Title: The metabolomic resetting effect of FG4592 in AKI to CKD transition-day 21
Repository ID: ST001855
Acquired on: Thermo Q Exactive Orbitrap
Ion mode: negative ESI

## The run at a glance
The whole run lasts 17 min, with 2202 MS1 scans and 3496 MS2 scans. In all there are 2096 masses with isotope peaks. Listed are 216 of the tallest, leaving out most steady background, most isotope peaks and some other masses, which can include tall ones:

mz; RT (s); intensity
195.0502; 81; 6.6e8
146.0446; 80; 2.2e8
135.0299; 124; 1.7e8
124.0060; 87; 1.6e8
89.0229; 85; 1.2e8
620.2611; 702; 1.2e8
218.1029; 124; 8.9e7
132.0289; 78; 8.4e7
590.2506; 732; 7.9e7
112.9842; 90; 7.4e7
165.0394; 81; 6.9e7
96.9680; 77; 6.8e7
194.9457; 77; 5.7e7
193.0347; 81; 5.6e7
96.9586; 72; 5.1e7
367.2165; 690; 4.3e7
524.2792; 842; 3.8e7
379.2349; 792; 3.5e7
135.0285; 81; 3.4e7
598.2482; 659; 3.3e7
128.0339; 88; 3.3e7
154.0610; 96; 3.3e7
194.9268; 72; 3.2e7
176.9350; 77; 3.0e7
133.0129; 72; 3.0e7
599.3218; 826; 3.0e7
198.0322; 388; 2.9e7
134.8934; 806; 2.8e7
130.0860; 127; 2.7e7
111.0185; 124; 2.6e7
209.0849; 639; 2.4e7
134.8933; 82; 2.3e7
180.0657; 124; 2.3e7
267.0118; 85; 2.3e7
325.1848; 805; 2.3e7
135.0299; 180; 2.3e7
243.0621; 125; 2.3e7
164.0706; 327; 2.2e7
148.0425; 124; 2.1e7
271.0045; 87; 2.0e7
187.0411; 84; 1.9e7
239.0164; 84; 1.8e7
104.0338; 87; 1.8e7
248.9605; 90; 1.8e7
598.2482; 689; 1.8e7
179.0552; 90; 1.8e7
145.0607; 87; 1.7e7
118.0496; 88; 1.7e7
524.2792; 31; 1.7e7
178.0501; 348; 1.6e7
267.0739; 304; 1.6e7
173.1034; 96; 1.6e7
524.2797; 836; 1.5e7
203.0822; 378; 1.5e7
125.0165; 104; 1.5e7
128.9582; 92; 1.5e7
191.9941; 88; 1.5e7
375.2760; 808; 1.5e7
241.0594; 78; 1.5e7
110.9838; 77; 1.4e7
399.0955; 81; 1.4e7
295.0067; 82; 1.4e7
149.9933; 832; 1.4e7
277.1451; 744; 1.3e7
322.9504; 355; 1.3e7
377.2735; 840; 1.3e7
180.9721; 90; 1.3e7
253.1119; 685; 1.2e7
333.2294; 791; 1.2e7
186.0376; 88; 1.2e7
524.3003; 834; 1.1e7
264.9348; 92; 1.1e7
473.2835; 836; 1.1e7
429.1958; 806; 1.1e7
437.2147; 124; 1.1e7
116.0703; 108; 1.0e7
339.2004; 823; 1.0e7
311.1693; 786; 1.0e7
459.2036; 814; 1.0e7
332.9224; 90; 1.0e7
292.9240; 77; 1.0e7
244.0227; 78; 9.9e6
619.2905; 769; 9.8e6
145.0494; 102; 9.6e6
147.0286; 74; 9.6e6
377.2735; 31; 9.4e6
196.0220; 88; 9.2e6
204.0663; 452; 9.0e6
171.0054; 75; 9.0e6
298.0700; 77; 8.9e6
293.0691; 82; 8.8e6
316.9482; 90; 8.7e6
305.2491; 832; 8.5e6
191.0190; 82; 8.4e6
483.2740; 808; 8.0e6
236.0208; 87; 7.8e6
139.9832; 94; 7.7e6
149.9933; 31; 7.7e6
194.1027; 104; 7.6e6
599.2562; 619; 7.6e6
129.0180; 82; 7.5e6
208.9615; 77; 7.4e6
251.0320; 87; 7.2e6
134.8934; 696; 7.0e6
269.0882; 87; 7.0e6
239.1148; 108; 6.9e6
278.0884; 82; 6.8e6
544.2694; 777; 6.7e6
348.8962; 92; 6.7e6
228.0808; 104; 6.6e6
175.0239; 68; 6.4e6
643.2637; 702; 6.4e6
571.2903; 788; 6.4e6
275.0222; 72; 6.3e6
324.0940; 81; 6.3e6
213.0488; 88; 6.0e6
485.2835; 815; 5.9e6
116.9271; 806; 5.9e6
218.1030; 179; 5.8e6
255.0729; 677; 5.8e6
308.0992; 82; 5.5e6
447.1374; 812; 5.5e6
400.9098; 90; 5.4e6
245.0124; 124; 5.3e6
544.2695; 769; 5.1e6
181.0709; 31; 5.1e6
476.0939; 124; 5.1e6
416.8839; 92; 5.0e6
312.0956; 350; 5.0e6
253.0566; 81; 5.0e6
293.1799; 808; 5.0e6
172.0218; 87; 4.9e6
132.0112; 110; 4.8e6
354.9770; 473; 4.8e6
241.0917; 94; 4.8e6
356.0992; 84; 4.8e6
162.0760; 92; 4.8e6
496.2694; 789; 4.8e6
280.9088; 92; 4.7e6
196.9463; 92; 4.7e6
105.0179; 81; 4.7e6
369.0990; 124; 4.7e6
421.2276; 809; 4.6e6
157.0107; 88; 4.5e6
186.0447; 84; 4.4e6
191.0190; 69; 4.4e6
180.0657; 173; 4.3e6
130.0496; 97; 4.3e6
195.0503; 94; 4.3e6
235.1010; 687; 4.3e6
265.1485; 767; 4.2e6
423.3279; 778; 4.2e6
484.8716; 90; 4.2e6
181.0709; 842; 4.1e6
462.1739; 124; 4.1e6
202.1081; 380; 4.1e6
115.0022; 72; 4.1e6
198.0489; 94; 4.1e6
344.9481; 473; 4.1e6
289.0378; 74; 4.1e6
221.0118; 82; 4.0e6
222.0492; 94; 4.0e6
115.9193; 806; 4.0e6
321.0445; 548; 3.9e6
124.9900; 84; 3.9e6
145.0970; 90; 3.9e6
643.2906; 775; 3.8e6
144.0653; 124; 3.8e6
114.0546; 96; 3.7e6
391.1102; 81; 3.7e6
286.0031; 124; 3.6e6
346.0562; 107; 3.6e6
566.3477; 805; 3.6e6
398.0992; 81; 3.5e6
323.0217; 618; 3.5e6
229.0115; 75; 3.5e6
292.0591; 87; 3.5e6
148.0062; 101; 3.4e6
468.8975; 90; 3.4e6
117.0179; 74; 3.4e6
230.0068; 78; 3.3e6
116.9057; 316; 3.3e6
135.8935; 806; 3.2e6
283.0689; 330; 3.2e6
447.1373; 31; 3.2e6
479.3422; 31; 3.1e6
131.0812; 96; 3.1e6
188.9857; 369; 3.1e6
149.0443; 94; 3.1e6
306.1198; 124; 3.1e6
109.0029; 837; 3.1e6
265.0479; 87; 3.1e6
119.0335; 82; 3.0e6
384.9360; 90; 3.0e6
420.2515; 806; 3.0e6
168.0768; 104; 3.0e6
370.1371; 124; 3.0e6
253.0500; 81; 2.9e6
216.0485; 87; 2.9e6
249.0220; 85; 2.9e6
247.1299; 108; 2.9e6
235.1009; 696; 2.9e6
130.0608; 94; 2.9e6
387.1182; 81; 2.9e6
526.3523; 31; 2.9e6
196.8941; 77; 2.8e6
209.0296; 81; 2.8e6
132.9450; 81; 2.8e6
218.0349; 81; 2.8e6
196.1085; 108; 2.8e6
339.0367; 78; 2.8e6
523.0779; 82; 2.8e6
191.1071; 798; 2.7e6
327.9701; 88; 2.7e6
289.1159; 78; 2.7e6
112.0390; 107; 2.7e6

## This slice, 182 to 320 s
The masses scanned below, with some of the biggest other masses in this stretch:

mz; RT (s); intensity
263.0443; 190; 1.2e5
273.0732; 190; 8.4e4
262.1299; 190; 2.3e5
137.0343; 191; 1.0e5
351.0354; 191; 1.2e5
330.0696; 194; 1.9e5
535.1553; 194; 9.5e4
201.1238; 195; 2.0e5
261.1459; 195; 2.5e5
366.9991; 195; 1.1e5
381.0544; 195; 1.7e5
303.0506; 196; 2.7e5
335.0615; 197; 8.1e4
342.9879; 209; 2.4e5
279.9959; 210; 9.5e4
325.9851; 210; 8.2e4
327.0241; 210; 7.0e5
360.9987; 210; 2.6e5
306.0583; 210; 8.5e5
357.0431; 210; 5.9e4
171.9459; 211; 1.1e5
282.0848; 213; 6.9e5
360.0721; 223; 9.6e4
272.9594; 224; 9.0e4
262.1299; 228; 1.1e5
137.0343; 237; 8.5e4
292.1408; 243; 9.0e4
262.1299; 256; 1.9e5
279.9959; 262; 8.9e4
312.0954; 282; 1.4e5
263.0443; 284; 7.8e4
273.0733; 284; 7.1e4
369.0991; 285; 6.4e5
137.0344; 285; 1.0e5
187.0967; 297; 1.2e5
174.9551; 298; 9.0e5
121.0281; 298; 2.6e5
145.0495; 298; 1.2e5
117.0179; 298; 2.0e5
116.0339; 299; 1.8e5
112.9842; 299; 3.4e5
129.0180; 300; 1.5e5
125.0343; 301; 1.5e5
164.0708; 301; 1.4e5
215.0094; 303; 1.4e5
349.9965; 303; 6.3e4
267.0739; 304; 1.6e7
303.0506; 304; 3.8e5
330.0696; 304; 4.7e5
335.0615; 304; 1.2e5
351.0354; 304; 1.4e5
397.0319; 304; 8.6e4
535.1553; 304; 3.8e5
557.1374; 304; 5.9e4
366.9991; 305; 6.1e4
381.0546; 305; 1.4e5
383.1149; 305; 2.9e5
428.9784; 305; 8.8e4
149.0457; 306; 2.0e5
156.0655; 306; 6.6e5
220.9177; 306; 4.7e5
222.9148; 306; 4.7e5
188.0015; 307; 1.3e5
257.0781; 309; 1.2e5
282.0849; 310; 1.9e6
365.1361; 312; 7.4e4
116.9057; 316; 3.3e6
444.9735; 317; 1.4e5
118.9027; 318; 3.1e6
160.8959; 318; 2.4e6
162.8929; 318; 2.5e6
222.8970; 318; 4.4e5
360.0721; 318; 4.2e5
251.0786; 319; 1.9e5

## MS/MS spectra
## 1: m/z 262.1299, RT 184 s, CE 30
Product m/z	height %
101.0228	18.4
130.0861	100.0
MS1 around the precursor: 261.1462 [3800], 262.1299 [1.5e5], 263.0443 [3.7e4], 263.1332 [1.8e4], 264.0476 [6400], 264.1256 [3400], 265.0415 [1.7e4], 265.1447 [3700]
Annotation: C11H20NO6-; most likely C11H21NO6 as [M-H]-. No structure assigned. (p = 0.99). Likely class: Carboxylic acids and derivatives.
Assigned peaks:
  101.0228 C4H5O3- (loss of C7H15NO3)
  130.0861 C6H12NO2- (loss of C5H8O4)
Chance of each structure for C11H21NO6 [M-H]-:
  CC(C)CC(NCC(=O)C(O)C(O)CO)C(=O)O 0.12
  CCC(C)C(NCC(=O)C(O)C(O)CO)C(=O)O 0.05
  none of these 0.83

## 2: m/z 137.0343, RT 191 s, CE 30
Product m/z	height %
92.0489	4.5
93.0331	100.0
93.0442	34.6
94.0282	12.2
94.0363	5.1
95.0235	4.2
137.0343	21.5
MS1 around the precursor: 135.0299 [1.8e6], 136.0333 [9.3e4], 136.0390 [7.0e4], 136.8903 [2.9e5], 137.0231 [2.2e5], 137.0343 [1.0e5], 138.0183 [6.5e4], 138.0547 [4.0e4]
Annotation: Best ion formula, uncertain: C6H5N2O2-. The spectrum may be mixed.

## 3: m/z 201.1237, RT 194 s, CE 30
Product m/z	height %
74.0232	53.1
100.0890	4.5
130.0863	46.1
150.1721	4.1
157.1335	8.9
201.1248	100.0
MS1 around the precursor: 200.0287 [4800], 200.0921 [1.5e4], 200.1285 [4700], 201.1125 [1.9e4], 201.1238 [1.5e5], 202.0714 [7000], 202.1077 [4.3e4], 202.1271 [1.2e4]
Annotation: C9H17N2O3-; most likely C9H18N2O3 as [M-H]-. No structure assigned. (p = 0.97). Likely class: Carboxylic acids and derivatives.
Assigned peaks:
  74.0232 C2H4NO2- (loss of C7H13NO)
  130.0863 C6H12NO2- (loss of C3H5NO)
  157.1335 C8H17N2O- (loss of CO2)
  201.1248 C9H17N2O3- precursor
Chance of each structure for C9H18N2O3 [M-H]-:
  Ala-Leu, CC(C)CC(NC(=O)C(C)N)C(=O)O 0.10
  none of these 0.90

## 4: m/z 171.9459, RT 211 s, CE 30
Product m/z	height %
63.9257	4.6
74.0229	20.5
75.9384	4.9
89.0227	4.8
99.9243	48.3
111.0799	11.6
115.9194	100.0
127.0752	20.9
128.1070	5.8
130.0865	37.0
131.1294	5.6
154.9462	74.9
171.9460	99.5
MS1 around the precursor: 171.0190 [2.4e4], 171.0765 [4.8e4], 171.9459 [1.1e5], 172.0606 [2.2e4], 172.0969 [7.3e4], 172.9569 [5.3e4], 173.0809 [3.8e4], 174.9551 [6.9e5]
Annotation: Unknown.

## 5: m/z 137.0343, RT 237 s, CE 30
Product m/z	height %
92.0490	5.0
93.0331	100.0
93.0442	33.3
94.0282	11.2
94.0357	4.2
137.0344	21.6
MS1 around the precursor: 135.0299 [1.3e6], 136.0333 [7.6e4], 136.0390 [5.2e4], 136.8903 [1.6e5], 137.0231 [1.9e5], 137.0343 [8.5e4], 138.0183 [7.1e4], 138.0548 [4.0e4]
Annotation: Best ion formula, uncertain: C6H5N2O2-. The spectrum may be mixed.

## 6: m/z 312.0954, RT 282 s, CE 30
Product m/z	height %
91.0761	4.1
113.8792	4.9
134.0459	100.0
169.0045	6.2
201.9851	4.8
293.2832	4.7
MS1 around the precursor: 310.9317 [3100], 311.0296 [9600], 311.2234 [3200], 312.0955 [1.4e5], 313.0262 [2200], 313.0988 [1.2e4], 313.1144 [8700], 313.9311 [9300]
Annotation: Best ion formula, uncertain: C11H14N5O6-. (p = 0.53)

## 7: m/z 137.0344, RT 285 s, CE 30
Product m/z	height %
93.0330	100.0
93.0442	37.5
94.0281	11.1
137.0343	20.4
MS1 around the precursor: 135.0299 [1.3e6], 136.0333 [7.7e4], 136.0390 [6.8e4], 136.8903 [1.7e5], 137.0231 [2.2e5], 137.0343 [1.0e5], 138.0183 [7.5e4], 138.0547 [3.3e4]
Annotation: Best ion formula, uncertain: C6H5N2O2-. The spectrum may be mixed.

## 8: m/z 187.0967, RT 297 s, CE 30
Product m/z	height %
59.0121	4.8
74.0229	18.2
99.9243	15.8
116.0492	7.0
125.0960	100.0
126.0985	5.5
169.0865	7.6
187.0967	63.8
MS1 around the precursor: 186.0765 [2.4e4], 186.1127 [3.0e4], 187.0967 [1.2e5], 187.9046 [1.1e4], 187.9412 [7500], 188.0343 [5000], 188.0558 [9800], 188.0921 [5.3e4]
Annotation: Tentatively Azelaic acid, O=C(O)CCCCCCCC(=O)O (C9H16O4, [M-H]-). (p = 0.53). Likely class: Fatty Acyls.
Assigned peaks:
  59.0121 C2H3O2- (loss of C7H12O2)
  125.0960 C8H13O- (loss of CH2O3)
  169.0865 C9H13O3- (loss of H2O)
  187.0967 C9H15O4- precursor
Chance of each structure for C9H16O4 [M-H]-:
  Azelaic acid, O=C(O)CCCCCCCC(=O)O 0.53
  3-ethylheptanedioic acid, CCC(CCCC(=O)O)CC(=O)O 0.06
  3,4-dimethylheptanedioic acid, CC(CCC(=O)O)C(C)CC(=O)O 0.05
  none of these 0.36

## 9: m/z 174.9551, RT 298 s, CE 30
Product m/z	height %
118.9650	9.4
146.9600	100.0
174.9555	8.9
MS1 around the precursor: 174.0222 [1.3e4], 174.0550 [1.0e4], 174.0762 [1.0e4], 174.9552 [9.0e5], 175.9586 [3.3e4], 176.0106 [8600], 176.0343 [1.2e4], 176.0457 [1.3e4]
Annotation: Likely inorganic or metal-containing ion. (p = 0.80)

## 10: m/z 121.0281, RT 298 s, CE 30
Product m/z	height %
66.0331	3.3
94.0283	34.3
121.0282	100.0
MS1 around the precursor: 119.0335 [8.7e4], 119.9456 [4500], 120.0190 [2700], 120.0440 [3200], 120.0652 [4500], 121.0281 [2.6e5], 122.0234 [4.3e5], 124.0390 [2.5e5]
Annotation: Best ion formula, uncertain: C7H5O2-. A better scan would help confirm this.

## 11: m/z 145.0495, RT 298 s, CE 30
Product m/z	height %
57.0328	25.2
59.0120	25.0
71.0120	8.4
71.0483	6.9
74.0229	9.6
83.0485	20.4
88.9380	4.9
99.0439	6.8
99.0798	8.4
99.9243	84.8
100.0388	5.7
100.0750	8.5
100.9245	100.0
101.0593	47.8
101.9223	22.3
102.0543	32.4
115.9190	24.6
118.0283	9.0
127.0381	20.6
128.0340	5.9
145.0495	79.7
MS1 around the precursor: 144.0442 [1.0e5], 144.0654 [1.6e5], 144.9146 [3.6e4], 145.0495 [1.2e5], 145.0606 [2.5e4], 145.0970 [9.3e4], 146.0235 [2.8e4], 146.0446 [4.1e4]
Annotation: Best ion formula, uncertain: C6H9O4-. A better scan would help confirm this. The spectrum may be mixed.

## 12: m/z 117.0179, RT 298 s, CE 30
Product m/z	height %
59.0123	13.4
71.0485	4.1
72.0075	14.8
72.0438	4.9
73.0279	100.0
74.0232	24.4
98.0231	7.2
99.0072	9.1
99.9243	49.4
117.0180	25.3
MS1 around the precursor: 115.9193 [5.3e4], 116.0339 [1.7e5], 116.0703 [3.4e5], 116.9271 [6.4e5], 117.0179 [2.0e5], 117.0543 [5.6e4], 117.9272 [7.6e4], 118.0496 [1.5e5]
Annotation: Losses from the precursor: CO2 to 73.0279. By mass alone: 73.0279 C3H5O2-, 72.0075 C2H2NO2-, 59.0123 C2H3O2-. The spectrum may be mixed.

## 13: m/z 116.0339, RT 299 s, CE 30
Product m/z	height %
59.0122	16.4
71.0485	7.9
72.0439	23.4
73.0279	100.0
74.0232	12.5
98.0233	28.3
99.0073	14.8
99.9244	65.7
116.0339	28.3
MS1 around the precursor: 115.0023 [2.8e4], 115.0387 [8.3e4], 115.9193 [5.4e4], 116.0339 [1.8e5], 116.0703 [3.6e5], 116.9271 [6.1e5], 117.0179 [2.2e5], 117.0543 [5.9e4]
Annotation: Losses from the precursor: HNCO to 73.0279. By mass alone: 74.0232 C2H4NO2-, 73.0279 C3H5O2-, 72.0439 C3H6NO-, 59.0122 C2H3O2-. The spectrum may be mixed.

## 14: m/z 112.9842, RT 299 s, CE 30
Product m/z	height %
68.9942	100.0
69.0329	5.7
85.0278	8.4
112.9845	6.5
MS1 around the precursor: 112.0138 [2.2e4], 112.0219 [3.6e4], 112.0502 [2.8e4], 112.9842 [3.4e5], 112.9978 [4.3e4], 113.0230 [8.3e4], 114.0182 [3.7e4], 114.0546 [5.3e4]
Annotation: Likely Trifluoroacetic acid, O=C(O)C(F)(F)F (C2HF3O2, [M-H]-). (p = 0.82). Likely class: Carboxylic acids and derivatives.
Assigned peaks:
  68.9942 CF3- (loss of CO2)
  112.9845 C2F3O2- precursor
Chance of each structure for C2HF3O2 [M-H]-:
  Trifluoroacetic acid, O=C(O)C(F)(F)F 0.82
  none of these 0.18

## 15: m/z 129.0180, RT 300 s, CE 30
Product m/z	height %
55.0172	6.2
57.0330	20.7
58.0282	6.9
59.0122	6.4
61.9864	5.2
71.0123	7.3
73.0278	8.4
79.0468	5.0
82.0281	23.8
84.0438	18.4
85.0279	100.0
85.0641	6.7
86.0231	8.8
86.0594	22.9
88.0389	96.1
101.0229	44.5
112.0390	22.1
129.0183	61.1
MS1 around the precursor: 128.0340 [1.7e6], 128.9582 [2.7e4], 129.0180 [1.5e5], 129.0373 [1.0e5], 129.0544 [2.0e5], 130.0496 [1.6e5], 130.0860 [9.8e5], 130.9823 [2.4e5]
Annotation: Ion formula C5H5O4-; adduct and structure open. A better scan would help confirm this. The spectrum may be mixed.

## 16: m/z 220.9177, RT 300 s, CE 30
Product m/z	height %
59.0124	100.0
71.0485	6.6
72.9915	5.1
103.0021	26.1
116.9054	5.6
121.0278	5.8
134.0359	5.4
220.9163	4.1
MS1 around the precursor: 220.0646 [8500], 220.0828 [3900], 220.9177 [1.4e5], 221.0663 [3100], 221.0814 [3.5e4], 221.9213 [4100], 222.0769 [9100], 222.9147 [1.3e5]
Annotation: Best ion formula, uncertain: C4H4Cl3O4-. (p = 0.50).
Assigned peaks:
  59.0124 C2H3O2- (loss of C2HCl3O2)
  72.9915 C2HO3- (loss of C2H3Cl3O)
  103.0021 C3H3O4- (loss of CHCl3)
  220.9163 C4H4Cl3O4- precursor
Chance of each structure for C4H5Cl3O4 [M-H]-:
  4,4,4-trichloro-2,3-dihydroxybutanoic acid, O=C(O)C(O)C(O)C(Cl)(Cl)Cl 0.45
  none of these 0.55

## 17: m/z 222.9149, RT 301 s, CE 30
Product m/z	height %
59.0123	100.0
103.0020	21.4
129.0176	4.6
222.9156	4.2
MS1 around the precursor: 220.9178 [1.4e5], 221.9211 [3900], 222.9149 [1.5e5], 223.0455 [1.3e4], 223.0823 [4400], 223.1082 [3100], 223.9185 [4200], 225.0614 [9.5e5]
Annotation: No confident match or formula.

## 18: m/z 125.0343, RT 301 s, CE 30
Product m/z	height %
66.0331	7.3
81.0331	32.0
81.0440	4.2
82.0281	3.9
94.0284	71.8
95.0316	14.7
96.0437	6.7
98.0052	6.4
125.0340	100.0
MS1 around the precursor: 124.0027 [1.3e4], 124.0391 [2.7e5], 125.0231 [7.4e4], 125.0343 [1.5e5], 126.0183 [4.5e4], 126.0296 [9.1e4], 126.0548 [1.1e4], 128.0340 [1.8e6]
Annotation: C5H5N2O2-; most likely C5H6N2O2 as [M-H]-. No structure assigned.

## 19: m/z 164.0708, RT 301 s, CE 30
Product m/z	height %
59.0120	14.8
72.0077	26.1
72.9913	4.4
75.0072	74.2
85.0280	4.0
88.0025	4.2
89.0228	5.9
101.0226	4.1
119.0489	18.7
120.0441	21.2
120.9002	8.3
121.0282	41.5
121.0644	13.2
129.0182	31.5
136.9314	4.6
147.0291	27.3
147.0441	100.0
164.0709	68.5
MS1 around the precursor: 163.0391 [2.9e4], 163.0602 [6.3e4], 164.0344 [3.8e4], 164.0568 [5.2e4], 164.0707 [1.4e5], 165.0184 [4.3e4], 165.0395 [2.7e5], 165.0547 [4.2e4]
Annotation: Likely Phenylalanine, NC(Cc1ccccc1)C(=O)O or a close isomer (C9H11NO2, [M-H]-). (p = 0.83). Likely class: Carboxylic acids and derivatives.
Assigned peaks:
  59.0120 C2H3O2- (loss of C7H7N)
  72.0077 C2H2NO2- (loss of C7H8)
  85.0280 C4H5O2- (loss of C5H5N)
  119.0489 C8H7O- (loss of CH3NO)
  120.0441 C7H6NO- (loss of C2H4O)
  121.0282 C7H5O2- (loss of C2H5N)
  121.0644 C8H9O- (loss of HNCO)
  147.0441 C9H7O2- (loss of NH3)
  164.0709 C9H10NO2- precursor
Chance of each structure for C9H11NO2 [M-H]-:
  Phenylalanine, NC(Cc1ccccc1)C(=O)O 0.48
  none of these 0.52

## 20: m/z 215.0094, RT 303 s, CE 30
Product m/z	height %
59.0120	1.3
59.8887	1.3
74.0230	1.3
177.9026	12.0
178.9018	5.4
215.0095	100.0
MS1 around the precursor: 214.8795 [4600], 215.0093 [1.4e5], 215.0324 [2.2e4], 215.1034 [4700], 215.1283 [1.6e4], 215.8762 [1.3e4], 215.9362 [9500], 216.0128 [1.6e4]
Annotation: Likely inorganic or metal-containing ion. (p = 0.80)

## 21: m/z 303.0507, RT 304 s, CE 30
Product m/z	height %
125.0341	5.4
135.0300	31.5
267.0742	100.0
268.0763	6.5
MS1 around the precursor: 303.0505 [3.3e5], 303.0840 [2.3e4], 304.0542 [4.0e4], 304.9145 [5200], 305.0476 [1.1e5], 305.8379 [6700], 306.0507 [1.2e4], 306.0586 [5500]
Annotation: Ranked ion formulas (unconfirmed): C15H12ClN2O3-, score 0.11. Losses from the precursor: HCl to 267.0742.

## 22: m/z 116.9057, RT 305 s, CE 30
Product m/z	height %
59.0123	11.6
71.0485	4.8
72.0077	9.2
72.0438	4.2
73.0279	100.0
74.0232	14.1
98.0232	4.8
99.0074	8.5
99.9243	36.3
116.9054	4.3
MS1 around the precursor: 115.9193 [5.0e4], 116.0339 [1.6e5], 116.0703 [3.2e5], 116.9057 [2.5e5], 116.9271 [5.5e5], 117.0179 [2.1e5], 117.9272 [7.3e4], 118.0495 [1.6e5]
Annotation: No annotation. The spectrum may be mixed.

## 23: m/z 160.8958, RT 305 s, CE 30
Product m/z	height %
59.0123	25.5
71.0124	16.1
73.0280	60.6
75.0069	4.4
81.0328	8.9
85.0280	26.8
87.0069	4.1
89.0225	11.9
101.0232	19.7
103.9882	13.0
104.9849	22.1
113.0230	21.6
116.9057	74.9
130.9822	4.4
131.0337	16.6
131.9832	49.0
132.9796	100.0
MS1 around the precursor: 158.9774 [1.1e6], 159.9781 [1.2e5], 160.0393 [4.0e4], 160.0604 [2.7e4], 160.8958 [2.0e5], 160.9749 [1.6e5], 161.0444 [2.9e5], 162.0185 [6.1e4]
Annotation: Ion formula C2Cl3O2-; adduct and structure open. Some main peaks are unassigned, so the spectrum may be mixed. The spectrum may be mixed.

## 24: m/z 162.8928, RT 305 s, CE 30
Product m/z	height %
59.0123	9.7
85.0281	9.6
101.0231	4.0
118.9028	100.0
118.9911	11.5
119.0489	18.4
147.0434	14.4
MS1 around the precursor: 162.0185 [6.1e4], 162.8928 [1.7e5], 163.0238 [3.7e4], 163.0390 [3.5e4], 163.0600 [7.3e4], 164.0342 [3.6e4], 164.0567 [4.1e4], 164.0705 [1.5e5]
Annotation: Best ion formula, uncertain: C2Cl3O2-. What was isolated is the M+2 isotope of that ion. The spectrum may be mixed.

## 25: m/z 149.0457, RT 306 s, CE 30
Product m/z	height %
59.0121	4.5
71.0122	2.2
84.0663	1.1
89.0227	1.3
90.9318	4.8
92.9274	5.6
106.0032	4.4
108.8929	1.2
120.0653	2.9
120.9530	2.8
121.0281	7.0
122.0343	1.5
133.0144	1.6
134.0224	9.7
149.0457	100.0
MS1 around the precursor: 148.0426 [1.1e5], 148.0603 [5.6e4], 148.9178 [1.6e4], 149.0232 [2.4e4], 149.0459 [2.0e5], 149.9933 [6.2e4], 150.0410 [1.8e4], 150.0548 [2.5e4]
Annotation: Best ion formula, uncertain: C6H5N4O-. (p = 0.64).
Assigned peaks:
  106.0032 C4N3O- (loss of C2H5N)
  149.0457 C6H5N4O- precursor

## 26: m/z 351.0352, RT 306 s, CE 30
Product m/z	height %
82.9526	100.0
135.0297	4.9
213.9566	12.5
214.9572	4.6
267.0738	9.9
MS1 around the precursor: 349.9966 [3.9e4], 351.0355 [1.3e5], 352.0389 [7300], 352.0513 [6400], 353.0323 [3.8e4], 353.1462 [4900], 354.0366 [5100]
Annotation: Likely inorganic or metal-containing ion. (p = 0.80)

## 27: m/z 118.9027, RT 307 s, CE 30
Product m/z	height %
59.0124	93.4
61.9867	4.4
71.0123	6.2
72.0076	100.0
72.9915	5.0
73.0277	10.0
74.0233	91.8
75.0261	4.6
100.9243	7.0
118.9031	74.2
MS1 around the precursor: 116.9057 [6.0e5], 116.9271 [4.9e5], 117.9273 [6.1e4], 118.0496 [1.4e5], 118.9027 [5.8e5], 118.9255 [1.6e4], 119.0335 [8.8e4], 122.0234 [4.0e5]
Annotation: Unassigned.

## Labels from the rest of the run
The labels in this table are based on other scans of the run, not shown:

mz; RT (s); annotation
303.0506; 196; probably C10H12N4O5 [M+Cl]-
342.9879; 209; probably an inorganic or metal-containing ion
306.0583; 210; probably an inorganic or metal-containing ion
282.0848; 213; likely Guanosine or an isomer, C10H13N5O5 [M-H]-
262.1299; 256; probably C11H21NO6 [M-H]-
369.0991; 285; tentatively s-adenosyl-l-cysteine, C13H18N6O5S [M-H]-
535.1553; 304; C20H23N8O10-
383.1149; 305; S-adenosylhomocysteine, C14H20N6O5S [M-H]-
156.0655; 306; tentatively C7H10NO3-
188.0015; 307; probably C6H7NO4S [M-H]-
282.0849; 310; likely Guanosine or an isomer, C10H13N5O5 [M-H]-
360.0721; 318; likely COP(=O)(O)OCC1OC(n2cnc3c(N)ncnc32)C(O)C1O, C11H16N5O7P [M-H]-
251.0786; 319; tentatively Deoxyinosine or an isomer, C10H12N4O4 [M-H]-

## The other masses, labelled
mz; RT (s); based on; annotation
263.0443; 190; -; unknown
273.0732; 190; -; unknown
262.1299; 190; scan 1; probably C11H21NO6 [M-H]-
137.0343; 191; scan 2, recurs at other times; tentatively C6H5N2O2- (the spectrum may be mixed) (perhaps background, or a peak's tail)
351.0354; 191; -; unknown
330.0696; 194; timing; probably [M+NO3]- of the molecule that gives 303.0506 (C10H12N4O5)
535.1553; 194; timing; probably [2M-H]- of the molecule that gives 303.0506 (C10H12N4O5)
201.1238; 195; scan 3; probably C9H18N2O3 [M-H]-
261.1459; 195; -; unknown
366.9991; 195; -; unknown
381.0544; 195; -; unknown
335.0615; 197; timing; probably [M-H+HCOONa]- of the molecule that gives 303.0506 (C10H12N4O5)
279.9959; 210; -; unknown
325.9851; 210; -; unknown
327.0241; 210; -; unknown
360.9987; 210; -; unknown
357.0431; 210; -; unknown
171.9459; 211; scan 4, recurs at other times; unknown (perhaps background, or a peak's tail)
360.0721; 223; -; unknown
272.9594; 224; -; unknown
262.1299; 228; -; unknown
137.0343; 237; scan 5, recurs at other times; tentatively C6H5N2O2- (the spectrum may be mixed) (perhaps background, or a peak's tail)
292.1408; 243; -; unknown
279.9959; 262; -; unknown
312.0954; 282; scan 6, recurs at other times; tentatively C11H14N5O6- (perhaps background, or a peak's tail)
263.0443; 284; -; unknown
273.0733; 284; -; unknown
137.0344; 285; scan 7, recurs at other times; tentatively C6H5N2O2- (the spectrum may be mixed) (perhaps background, or a peak's tail)
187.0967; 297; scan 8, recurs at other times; tentatively Azelaic acid, C9H16O4 [M-H]- (perhaps background, or a peak's tail)
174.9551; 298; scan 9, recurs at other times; probably an inorganic or metal-containing ion (perhaps background, or a peak's tail)
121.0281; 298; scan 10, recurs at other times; tentatively C7H5O2- (perhaps background, or a peak's tail)
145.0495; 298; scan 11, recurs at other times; tentatively C6H9O4- (the spectrum may be mixed) (perhaps background, or a peak's tail)
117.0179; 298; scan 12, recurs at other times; unknown (perhaps background, or a peak's tail)
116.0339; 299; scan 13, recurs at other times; unknown (perhaps background, or a peak's tail)
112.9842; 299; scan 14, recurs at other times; likely Trifluoroacetic acid, C2HF3O2 [M-H]-, usually a lab contaminant (perhaps background, or a peak's tail)
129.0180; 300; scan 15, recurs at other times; probably C5H5O4- (the spectrum may be mixed) (perhaps background, or a peak's tail)
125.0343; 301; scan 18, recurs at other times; probably C5H6N2O2 [M-H]- (perhaps background, or a peak's tail)
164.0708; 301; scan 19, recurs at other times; likely Phenylalanine or an isomer, C9H11NO2 [M-H]- (perhaps background, or a peak's tail)
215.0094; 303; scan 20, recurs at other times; probably an inorganic or metal-containing ion (perhaps background, or a peak's tail)
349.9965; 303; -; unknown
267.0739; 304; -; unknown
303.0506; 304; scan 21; unknown
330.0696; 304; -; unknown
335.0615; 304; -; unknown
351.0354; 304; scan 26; probably an inorganic or metal-containing ion
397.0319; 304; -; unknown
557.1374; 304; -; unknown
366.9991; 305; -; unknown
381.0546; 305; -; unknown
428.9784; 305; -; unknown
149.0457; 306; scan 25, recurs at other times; tentatively C6H5N4O- (perhaps background, or a peak's tail)
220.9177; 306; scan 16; tentatively C4H4Cl3O4-
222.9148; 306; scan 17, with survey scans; probably an isotope peak of 220.9177
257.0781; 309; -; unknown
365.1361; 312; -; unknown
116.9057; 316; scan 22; unknown
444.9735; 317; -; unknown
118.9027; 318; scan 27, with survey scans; probably an isotope peak of 116.9057
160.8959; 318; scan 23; probably C2Cl3O2- (the spectrum may be mixed)
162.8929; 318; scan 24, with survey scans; probably an isotope peak of 160.8959
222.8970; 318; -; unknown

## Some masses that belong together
- At 196 s, 4 masses probably come from one molecule, C10H12N4O5: 303.0506 [M+Cl]-, 330.0696 [M+NO3]-, 335.0615 [M-H+HCOONa]- and 535.1553 [2M-H]-.